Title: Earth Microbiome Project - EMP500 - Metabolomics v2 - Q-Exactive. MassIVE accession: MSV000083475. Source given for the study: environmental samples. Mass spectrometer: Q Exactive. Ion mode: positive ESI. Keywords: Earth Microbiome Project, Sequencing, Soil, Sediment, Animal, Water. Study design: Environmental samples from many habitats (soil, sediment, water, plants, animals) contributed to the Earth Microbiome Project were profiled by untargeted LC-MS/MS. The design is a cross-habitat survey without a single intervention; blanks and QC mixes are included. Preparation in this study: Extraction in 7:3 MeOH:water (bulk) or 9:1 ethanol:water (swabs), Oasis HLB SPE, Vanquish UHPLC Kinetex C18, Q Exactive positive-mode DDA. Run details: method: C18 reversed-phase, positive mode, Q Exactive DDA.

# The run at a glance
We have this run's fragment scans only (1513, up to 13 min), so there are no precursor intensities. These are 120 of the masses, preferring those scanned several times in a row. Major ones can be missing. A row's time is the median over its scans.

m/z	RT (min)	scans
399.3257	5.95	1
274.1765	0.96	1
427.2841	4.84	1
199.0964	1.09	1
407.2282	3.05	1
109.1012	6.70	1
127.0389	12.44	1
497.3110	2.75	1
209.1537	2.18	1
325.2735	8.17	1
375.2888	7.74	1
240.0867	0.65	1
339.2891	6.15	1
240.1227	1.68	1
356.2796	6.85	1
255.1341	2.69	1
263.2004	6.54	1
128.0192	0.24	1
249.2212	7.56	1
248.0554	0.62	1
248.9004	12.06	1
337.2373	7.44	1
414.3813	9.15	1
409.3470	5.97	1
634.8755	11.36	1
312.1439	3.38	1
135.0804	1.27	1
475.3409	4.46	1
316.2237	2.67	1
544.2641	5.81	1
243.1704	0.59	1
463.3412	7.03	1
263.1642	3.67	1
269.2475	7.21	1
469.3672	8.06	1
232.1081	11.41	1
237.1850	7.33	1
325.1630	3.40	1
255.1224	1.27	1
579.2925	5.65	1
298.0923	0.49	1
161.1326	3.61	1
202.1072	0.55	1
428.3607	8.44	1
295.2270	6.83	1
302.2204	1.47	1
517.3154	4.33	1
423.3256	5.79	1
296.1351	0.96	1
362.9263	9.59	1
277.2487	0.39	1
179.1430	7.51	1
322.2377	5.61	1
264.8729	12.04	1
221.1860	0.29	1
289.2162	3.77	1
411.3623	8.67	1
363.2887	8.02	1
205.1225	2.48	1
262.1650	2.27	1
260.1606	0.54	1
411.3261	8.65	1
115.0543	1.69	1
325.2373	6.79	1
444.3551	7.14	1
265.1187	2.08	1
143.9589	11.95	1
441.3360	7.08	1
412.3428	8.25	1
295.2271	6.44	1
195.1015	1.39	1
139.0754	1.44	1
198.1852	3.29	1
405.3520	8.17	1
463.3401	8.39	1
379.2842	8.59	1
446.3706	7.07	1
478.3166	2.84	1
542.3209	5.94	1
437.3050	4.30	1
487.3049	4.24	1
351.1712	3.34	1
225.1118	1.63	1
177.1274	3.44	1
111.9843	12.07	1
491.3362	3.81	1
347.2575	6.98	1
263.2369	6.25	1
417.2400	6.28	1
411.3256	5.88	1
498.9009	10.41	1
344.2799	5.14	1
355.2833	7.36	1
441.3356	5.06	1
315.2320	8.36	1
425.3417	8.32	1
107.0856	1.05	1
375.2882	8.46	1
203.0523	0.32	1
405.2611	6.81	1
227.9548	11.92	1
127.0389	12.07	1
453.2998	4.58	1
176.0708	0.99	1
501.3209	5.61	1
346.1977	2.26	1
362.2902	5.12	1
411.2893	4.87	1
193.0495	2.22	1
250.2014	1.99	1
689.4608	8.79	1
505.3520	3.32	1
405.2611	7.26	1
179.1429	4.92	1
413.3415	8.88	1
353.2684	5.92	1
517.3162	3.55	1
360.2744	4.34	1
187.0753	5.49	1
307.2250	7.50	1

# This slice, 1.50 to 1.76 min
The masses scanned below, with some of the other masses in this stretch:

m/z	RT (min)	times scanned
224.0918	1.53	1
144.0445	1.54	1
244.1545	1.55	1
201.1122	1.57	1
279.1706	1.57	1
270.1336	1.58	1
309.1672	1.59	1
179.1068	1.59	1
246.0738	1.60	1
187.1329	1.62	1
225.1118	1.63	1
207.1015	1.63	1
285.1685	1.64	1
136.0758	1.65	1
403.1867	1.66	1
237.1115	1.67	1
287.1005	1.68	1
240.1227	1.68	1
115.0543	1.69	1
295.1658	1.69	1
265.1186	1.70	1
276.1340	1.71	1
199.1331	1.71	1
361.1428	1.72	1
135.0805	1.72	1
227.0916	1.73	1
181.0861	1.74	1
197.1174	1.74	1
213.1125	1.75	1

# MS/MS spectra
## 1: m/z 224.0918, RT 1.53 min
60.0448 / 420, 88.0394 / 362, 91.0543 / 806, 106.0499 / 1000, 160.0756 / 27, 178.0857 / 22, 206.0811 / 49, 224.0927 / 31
Likely formula C11H13NO4 ([M+H]+, ion C11H14NO4+). (p = 0.99). Class: Carboxylic acids and derivatives.
Assigned peaks:
- 60.0448 C2H6NO+ (loss of C9H8O3)
- 88.0394 C3H6NO2+ (loss of C8H8O2)
- 91.0543 C7H7+ (loss of C4H7NO4)
- 106.0499 C3H8NO3+ (loss of C8H6O)
- 206.0811 C11H12NO3+ (loss of H2O)
- 224.0927 precursor
Ranked candidates for C11H13NO4 [M+H]+:
- phenylacetylserine, O=C(Cc1ccccc1)NC(CO)C(=O)O: 0.23
- none of these: 0.77

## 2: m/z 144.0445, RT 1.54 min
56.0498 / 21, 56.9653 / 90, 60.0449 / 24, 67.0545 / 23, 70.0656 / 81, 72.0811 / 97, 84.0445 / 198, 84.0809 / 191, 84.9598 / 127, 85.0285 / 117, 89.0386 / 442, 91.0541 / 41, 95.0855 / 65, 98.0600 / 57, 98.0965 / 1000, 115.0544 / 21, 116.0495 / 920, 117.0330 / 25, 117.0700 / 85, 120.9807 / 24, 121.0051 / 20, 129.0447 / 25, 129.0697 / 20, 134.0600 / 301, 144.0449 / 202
Ion formula C9H6NO+; adduct and structure open.

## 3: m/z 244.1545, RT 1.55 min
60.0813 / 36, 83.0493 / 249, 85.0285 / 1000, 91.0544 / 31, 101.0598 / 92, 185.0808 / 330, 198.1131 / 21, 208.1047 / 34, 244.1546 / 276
C12H22NO4, seen as [M]+: CAR 5:1.
Assigned peaks:
- 60.0813 C3H10N+ (loss of C9H12O4)
- 83.0493 C5H7O+ (loss of C7H15NO3)
- 85.0285 C4H5O2+ (loss of C8H17NO2)
- 101.0598 C5H9O2+ (loss of C7H13NO2)
- 185.0808 C9H13O4+ (loss of C3H9N)
- 244.1546 precursor

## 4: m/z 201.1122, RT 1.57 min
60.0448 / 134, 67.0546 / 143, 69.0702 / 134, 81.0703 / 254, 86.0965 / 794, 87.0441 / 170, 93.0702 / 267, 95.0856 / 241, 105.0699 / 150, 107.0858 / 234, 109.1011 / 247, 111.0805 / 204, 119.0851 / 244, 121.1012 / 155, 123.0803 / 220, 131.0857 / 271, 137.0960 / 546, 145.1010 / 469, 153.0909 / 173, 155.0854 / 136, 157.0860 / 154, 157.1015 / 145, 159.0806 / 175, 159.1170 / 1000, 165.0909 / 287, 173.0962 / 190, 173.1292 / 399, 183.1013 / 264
Losses from the precursor: H2O to 183.1013, 2 H2O to 165.0909, CH2O2 + H2O to 137.0960, C5H8O4 to 69.0702. Fragments with one fitting formula: 157.0860 C8H13O3+, 137.0960 C9H13O+, 123.0803 C8H11O+, 111.0805 C7H11O+, 109.1011 C8H13+, 107.0858 C8H11+, 95.0856 C7H11+, 93.0702 C7H9+, 87.0441 C4H7O2+, 81.0703 C6H9+, 69.0702 C5H9+, 67.0546 C5H7+.

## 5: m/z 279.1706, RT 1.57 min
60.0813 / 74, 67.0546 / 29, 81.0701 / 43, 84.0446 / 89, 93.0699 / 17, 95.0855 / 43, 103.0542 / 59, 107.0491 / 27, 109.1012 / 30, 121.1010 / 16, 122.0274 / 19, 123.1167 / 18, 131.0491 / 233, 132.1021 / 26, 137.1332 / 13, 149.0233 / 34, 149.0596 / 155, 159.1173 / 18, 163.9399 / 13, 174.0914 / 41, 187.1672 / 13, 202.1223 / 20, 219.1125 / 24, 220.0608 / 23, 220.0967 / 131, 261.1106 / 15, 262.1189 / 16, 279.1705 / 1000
Likely formula C15H23N2O3 ([M]+, ion C15H23N2O3+). (p = 0.89).
Assigned peaks:
- 60.0813 C3H10N+
- 67.0546 C5H7+
- 81.0701 C6H9+ (loss of C9H14N2O3)
- 84.0446 C4H6NO+ (loss of C11H17NO2)
- 93.0699 C7H9+ (loss of C8H14N2O3)
- 95.0855 C7H11+ (loss of C8H12N2O3)
- 103.0542 C8H7+ (loss of C7H16N2O3)
- 107.0491 C7H7O+ (loss of C8H16N2O2)
- 109.1012 C8H13+ (loss of C7H10N2O3)
- 131.0491 C9H7O+ (loss of C6H16N2O2)
- 132.1021 C6H14NO2+ (loss of C9H9NO)
- 137.1332 C10H17+ (loss of C5H6N2O3)
- 149.0233 C8H5O3+ (loss of C7H18N2)
- 149.0596 C9H9O2+ (loss of C6H14N2O)
- 174.0914 C11H12NO+ (loss of C4H11NO2)
- 202.1223 C13H16NO+ (loss of C2H7NO2)
- 219.1125 C12H15N2O2+ (loss of C3H8O)
- 220.0967 C12H14NO3+ (loss of C3H9N)
- 279.1705 precursor
Ranked candidates for C15H23N2O3 [M]+:
- C[N+](C)(C)CCC(=O)NC(Cc1ccccc1)C(=O)O (in silico): 0.21
- none of these: 0.79

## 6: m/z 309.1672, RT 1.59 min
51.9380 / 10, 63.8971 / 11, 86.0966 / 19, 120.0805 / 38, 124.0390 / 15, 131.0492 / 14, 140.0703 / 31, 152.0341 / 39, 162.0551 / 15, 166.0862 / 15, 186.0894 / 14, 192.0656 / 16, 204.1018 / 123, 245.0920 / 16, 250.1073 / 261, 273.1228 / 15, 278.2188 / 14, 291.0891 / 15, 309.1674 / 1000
Fragments with one fitting formula: 120.0805 C8H10N+, 86.0966 C5H12N+.

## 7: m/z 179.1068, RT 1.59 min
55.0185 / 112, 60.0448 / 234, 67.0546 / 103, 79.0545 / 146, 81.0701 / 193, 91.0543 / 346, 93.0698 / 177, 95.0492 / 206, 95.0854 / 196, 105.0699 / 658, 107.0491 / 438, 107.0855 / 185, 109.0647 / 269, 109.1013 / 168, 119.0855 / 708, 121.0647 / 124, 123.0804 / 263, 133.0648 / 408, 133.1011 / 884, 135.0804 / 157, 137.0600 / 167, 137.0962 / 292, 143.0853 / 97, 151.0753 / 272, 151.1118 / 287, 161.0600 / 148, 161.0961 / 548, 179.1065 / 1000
Ion formula C11H15O2+; adduct and structure open. (p = 1.00).
Assigned peaks:
- 55.0185 C3H3O+ (loss of C8H12O)
- 67.0546 C5H7+ (loss of C6H8O2)
- 79.0545 C6H7+ (loss of C5H8O2)
- 81.0701 C6H9+ (loss of C5H6O2)
- 91.0543 C7H7+ (loss of C4H8O2)
- 93.0698 C7H9+ (loss of C4H6O2)
- 95.0492 C6H7O+ (loss of C5H8O)
- 95.0854 C7H11+ (loss of C4H4O2)
- 105.0699 C8H9+ (loss of C3H6O2)
- 107.0491 C7H7O+ (loss of C4H8O)
- 107.0855 C8H11+ (loss of C3H4O2)
- 109.0647 C7H9O+ (loss of C4H6O)
- 109.1013 C8H13+ (loss of C3H2O2)
- 119.0855 C9H11+ (loss of C2H4O2)
- 121.0647 C8H9O+ (loss of C3H6O)
- 123.0804 C8H11O+ (loss of C3H4O)
- 133.0648 C9H9O+ (loss of C2H6O)
- 135.0804 C9H11O+ (loss of C2H4O)
- 137.0600 C8H9O2+ (loss of C3H6)
- 137.0962 C9H13O+ (loss of C2H2O)
- 143.0853 C11H11+ (loss of 2 H2O)
- 151.0753 C9H11O2+ (loss of C2H4)
- 151.1118 C10H15O+ (loss of CO)
- 161.0961 C11H13O+ (loss of H2O)
- 179.1065 precursor

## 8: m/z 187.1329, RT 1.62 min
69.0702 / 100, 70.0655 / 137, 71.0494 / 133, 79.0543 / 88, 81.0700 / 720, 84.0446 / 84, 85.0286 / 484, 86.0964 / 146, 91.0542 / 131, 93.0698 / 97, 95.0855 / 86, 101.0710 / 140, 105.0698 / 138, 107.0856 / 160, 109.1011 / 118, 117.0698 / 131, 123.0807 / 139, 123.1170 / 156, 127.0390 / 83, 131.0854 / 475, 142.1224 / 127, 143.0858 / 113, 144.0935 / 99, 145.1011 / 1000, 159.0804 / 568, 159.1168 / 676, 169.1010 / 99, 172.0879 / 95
Fragments with one fitting formula: 142.1224 C8H16NO+, 109.1011 C8H13+, 95.0855 C7H11+, 85.0286 C4H5O2+, 81.0700 C6H9+, 71.0494 C4H7O+, 69.0702 C5H9+.

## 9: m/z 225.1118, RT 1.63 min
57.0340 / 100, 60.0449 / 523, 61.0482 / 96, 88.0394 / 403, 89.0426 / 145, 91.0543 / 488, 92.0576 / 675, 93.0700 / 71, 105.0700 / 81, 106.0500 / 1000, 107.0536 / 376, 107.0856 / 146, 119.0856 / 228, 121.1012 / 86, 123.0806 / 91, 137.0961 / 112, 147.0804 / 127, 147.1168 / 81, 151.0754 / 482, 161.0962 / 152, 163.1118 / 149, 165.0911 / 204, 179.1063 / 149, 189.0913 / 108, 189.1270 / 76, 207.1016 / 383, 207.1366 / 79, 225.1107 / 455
Ion formula probably C12H17O4+. A better scan would help confirm this.

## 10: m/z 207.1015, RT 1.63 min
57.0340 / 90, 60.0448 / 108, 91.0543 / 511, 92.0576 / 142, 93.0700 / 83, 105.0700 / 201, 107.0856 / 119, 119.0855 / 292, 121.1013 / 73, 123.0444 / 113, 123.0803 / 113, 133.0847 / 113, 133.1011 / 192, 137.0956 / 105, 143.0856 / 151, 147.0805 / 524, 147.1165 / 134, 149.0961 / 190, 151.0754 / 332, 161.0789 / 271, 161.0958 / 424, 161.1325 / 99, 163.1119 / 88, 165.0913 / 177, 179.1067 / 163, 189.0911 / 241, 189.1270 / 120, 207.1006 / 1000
Ion formula C12H15O3+; adduct and structure open. (p = 1.00).
Assigned peaks:
- 57.0340 C3H5O+ (loss of C9H10O2)
- 91.0543 C7H7+ (loss of C5H8O3)
- 93.0700 C7H9+ (loss of C5H6O3)
- 105.0700 C8H9+ (loss of C4H6O3)
- 107.0856 C8H11+ (loss of C4H4O3)
- 119.0855 C9H11+ (loss of C3H4O3)
- 123.0444 C7H7O2+ (loss of C5H8O)
- 123.0803 C8H11O+ (loss of C4H4O2)
- 137.0956 C9H13O+ (loss of C3H2O2)
- 143.0856 C11H11+ (loss of CH2O2 + H2O)
- 147.0805 C10H11O+ (loss of C2H4O2)
- 149.0961 C10H13O+ (loss of C2H2O2)
- 151.0754 C9H11O2+ (loss of C3H4O)
- 161.0958 C11H13O+ (loss of CH2O2)
- 163.1119 C11H15O+ (loss of CO2)
- 165.0913 C10H13O2+ (loss of C2H2O)
- 179.1067 C11H15O2+ (loss of CO)
- 189.0911 C12H13O2+ (loss of H2O)
- 207.1006 precursor

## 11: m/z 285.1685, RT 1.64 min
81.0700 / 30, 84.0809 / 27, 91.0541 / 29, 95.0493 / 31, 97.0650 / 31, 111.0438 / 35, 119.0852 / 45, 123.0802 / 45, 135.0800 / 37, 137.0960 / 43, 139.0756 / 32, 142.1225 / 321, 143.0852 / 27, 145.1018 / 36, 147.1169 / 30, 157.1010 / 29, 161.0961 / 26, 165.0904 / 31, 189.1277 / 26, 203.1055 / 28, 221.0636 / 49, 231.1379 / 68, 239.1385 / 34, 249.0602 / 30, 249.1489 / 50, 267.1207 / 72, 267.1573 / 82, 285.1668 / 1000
Losses from the precursor: H2O to 267.1573, 3 H2O to 231.1379. Fragments with one fitting formula: 157.1010 C12H13+, 143.0852 C11H11+, 142.1225 C8H16NO+, 139.0756 C8H11O2+, 137.0960 C9H13O+, 135.0800 C9H11O+, 123.0802 C8H11O+, 119.0852 C9H11+, 111.0438 C6H7O2+, 97.0650 C6H9O+, 95.0493 C6H7O+, 91.0541 C7H7+, 84.0809 C5H10N+, 81.0700 C6H9+.

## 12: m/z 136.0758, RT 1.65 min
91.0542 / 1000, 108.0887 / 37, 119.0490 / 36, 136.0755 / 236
Ion formula C8H10NO+; adduct and structure open. (p = 1.00). Class: Benzene and substituted derivatives.
Assigned peaks:
- 91.0542 C7H7+ (loss of CH3NO)
- 136.0755 precursor

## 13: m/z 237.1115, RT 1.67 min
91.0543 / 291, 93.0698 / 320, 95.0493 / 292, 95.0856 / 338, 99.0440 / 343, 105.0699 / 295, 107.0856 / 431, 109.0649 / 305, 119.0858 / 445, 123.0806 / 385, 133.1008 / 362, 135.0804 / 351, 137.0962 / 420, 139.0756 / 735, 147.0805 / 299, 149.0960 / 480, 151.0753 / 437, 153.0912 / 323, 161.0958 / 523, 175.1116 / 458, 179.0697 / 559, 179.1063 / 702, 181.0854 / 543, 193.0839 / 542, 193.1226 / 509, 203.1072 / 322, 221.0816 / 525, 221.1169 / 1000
Ion formula C13H17O4+; adduct and structure open. (p = 0.99).
Assigned peaks:
- 91.0543 C7H7+ (loss of C6H10O4)
- 93.0698 C7H9+ (loss of C6H8O4)
- 95.0493 C6H7O+ (loss of C7H10O3)
- 95.0856 C7H11+ (loss of C6H6O4)
- 99.0440 C5H7O2+ (loss of C8H10O2)
- 105.0699 C8H9+ (loss of C5H8O4)
- 107.0856 C8H11+ (loss of C5H6O4)
- 109.0649 C7H9O+ (loss of C6H8O3)
- 119.0858 C9H11+ (loss of C4H6O4)
- 123.0806 C8H11O+ (loss of C5H6O3)
- 135.0804 C9H11O+ (loss of C4H6O3)
- 137.0962 C9H13O+ (loss of C4H4O3)
- 139.0756 C8H11O2+ (loss of C5H6O2)
- 147.0805 C10H11O+ (loss of C3H6O3)
- 149.0960 C10H13O+ (loss of C3H4O3)
- 151.0753 C9H11O2+ (loss of C4H6O2)
- 153.0912 C9H13O2+ (loss of C4H4O2)
- 161.0958 C11H13O+ (loss of C2H4O3)
- 175.1116 C12H15O+ (loss of CH2O3)
- 179.0697 C10H11O3+ (loss of C3H6O)
- 179.1063 C11H15O2+ (loss of C2H2O2)
- 181.0854 C10H13O3+ (loss of C3H4O)
- 193.1226 C12H17O2+ (loss of CO2)
- 221.0816 C12H13O4+ (loss of CH4)

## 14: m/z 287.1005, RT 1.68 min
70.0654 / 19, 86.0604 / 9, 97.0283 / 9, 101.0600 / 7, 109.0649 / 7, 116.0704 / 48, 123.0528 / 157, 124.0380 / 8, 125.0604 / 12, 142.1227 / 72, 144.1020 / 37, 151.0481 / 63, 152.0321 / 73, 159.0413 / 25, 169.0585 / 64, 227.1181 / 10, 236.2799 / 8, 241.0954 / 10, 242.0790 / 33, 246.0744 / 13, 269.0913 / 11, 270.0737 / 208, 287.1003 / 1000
[M+Na]+ of C13H16N2O4: Phenylacetylglutamine, NC(=O)CCC(NC(=O)Cc1ccccc1)C(=O)O. (p = 0.92). Class: Carboxylic acids and derivatives.
Assigned peaks:
- 70.0654 C4H8N+
- 86.0604 C4H8NO+
- 97.0283 C5H5O2+ (loss of C8H11N2NaO2)
- 116.0704 C5H10NO2+ (loss of C8H6NNaO2)
- 123.0528 C4H8N2NaO+ (loss of C9H8O3)
- 125.0604 C7H9O2+ (loss of C6H7N2NaO2)
- 144.1020 C7H14NO2+ (loss of C6H2NNaO2)
- 151.0481 C5H8N2NaO2+ (loss of C8H8O2)
- 152.0321 C5H7NNaO3+ (loss of C8H9NO)
- 159.0413 C8H8NaO2+ (loss of C5H8N2O2)
- 169.0585 C5H10N2NaO3+ (loss of C8H6O)
- 241.0954 C12H14N2NaO2+ (loss of CH2O2)
- 242.0790 C12H13NNaO3+ (loss of CH3NO)
- 246.0744 C11H13NNaO4+ (loss of C2H3N)
- 270.0737 C13H13NNaO4+ (loss of NH3)
- 287.1003 precursor
Ranked candidates for C13H16N2O4 [M+Na]+:
- Phenylacetylglutamine, NC(=O)CCC(NC(=O)Cc1ccccc1)C(=O)O: 0.92
- none of these: 0.08

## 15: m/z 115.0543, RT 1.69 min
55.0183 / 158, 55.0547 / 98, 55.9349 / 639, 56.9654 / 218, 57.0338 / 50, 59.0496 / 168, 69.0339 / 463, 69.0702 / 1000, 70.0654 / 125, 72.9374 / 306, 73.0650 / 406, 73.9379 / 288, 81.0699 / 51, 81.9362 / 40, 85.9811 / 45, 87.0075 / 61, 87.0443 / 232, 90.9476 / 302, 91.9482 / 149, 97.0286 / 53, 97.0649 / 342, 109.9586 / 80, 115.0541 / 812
Reads as inorganic or metal-containing ion. A better scan would help confirm this. (p = 0.78)

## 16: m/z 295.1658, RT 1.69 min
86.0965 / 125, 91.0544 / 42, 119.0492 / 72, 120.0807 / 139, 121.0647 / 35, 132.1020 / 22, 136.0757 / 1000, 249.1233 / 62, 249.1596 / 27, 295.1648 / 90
[M+H]+, C15H22N2O4, CC(C)CC(NC(=O)C(N)Cc1ccc(O)cc1)C(=O)O, H-Tyr-Leu-OH [level 2] Could also be H-Tyr-Ile-OH (CCC(C)C(NC(=O)C(N)Cc1ccc(O)cc1)C(=O)O). Class: Organic acids and derivatives > Carboxylic acids and derivatives.
Assigned peaks:
- 86.0965 C5H12N+
- 91.0544 C7H7+
- 119.0492 C8H7O+ (loss of C7H16N2O3)
- 120.0807 C8H10N+ (loss of C7H13NO4)
- 121.0647 C8H9O+ (loss of C7H14N2O3)
- 132.1020 C6H14NO2+ (loss of C9H9NO2)
- 136.0757 C8H10NO+ (loss of C7H13NO3)
- 249.1596 C14H21N2O2+ (loss of CH2O2)
- 295.1648 precursor

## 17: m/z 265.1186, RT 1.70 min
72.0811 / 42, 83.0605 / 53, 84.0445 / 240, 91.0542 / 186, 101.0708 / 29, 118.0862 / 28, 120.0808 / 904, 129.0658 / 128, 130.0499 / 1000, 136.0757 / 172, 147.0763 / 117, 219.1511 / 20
Appears at about the same time as scan 14, and the two masses fit one molecule, C13H16N2O4, as [M+Na]+ there and [M+H]+ here. Formula C13H16N2O4, ion [M+H]+. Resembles Phenylacetylglutamine (N=C(O)CCC(N=C(O)Cc1ccccc1)C(=O)O) but not peak for peak; possibly an isomer. Belongs to Organic acids and derivatives / Carboxylic acids and derivatives.
Assigned peaks:
- 83.0605 C4H7N2+ (loss of C9H10O4)
- 84.0445 C4H6NO+ (loss of C9H11NO3)
- 91.0542 C7H7+ (loss of C6H10N2O4)
- 101.0708 C4H9N2O+ (loss of C9H8O3)
- 129.0658 C5H9N2O2+ (loss of C8H8O2)
- 130.0499 C5H8NO3+ (loss of C8H9NO)
- 136.0757 C8H10NO+ (loss of C5H7NO3)
- 147.0763 C5H11N2O3+ (loss of C8H6O)

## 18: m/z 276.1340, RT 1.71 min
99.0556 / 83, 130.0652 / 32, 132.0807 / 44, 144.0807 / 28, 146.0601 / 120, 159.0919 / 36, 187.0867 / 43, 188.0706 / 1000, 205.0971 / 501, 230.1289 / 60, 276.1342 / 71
[M+H]+ of C14H17N3O3; probably Alanyl-tryptophan, CC(N)C(=O)NC(Cc1c[nH]c2ccccc12)C(=O)O or a near isomer. (p = 0.74). Class: Carboxylic acids and derivatives.
Assigned peaks:
- 99.0556 C4H7N2O+ (loss of C10H11NO2)
- 132.0807 C9H10N+ (loss of C5H8N2O3)
- 146.0601 C9H8NO+ (loss of C5H10N2O2)
- 187.0867 C11H11N2O+ (loss of C3H7NO2)
- 188.0706 C11H10NO2+ (loss of C3H8N2O)
- 205.0971 C11H13N2O2+ (loss of C3H5NO)
- 230.1289 C13H16N3O+ (loss of CH2O2)
- 276.1342 precursor

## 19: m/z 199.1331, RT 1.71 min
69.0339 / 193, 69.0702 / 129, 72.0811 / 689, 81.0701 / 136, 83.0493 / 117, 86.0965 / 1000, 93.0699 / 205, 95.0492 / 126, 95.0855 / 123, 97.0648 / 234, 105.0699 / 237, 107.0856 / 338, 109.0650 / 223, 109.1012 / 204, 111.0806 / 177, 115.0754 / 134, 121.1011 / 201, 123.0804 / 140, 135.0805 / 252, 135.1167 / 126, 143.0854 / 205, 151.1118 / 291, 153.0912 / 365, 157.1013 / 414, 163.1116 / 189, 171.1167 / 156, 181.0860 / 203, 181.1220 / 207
Losses from the precursor: H2O to 181.1220, 2 H2O to 163.1116, C2H6O to 153.0912. Fragments with one fitting formula: 153.0912 C9H13O2+, 151.1118 C10H15O+, 123.0804 C8H11O+, 115.0754 C6H11O2+, 111.0806 C7H11O+, 109.1012 C8H13+, 109.0650 C7H9O+, 107.0856 C8H11+, 97.0648 C6H9O+, 95.0855 C7H11+, 95.0492 C6H7O+, 93.0699 C7H9+, 83.0493 C5H7O+, 81.0701 C6H9+, 69.0702 C5H9+, 69.0339 C4H5O+.

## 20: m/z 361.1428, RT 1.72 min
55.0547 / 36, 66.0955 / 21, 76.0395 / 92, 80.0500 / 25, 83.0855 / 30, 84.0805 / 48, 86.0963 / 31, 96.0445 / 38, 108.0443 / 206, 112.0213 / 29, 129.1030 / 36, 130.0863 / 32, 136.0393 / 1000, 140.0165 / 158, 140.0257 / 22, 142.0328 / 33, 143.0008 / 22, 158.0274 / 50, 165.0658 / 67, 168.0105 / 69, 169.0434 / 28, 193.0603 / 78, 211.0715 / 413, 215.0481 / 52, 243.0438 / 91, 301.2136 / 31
Formula candidates: C15H25N2O6S+ 0.56. If right, neutral C15H24N2O6S, [M+H]+. Under C15H25N2O6S+: assigned ions: 243.0438 C9H11N2O4S+, 215.0481 C8H11N2O3S+, 211.0715 C9H11N2O4+, 193.0603 C9H9N2O3+, 168.0105 C7H6NO2S+, 165.0658 C8H9N2O2+, 158.0274 C6H8NO2S+, 140.0165 C6H6NOS+, 136.0393 C7H6NO2+, 108.0443 C6H6NO+, 84.0805 C5H10N+, 76.0395 C2H6NO2+.

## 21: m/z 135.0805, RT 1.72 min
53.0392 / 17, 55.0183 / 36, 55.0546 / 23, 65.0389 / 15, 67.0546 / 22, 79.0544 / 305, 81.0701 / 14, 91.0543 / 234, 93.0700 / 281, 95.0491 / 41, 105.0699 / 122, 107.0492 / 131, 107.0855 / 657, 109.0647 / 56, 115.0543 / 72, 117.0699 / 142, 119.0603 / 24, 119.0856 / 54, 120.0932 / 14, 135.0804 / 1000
Ion formula C9H11O+; adduct and structure open. (p = 1.00).
Assigned peaks:
- 55.0183 C3H3O+ (loss of C6H8)
- 79.0544 C6H7+ (loss of C3H4O)
- 91.0543 C7H7+ (loss of C2H4O)
- 93.0700 C7H9+ (loss of C2H2O)
- 95.0491 C6H7O+ (loss of C3H4)
- 105.0699 C8H9+ (loss of CH2O)
- 107.0492 C7H7O+ (loss of C2H4)
- 107.0855 C8H11+ (loss of CO)
- 109.0647 C7H9O+ (loss of C2H2)
- 117.0699 C9H9+ (loss of H2O)
- 135.0804 precursor

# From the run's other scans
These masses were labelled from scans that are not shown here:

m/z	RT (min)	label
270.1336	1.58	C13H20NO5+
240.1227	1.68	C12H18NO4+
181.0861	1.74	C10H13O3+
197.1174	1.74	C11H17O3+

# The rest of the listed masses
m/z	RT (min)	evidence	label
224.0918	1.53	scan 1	probably C11H13NO4 [M+H]+
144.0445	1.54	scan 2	probably C9H6NO+
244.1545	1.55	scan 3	putatively CAR 5:1, C12H22NO4 [M]+
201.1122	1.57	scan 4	unknown
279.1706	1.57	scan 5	probably C15H23N2O3 [M]+
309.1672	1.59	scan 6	unknown
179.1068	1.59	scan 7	C11H15O2+
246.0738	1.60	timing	probably [M+Na]+ of the molecule that gives 224.0918 (C11H13NO4)
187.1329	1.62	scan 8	unknown
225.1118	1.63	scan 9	tentatively C12H17O4+
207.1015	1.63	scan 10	C12H15O3+
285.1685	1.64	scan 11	unknown
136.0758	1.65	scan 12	C8H10NO+
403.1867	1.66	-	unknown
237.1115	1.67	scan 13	C13H17O4+
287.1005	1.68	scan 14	Phenylacetylglutamine, C13H16N2O4 [M+Na]+
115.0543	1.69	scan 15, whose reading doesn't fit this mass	unknown
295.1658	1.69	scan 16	putatively H-Tyr-Leu-OH or an isomer, C15H22N2O4 [M+H]+
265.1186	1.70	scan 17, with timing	probably [M+H]+ of the molecule that gives 287.1005 (Phenylacetylglutamine)
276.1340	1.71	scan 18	likely Alanyl-tryptophan or an isomer, C14H17N3O3 [M+H]+
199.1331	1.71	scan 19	unknown
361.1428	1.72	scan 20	unknown
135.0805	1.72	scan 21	C9H11O+
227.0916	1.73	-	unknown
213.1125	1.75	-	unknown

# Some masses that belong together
- At 1.53 min, 2 masses probably come from one molecule, C11H13NO4: 224.0918 [M+H]+ and 246.0738 [M+Na]+.
- At 1.68 min, 2 masses probably come from one molecule, Phenylacetylglutamine (C13H16N2O4): 287.1005 [M+Na]+ and 265.1186 [M+H]+.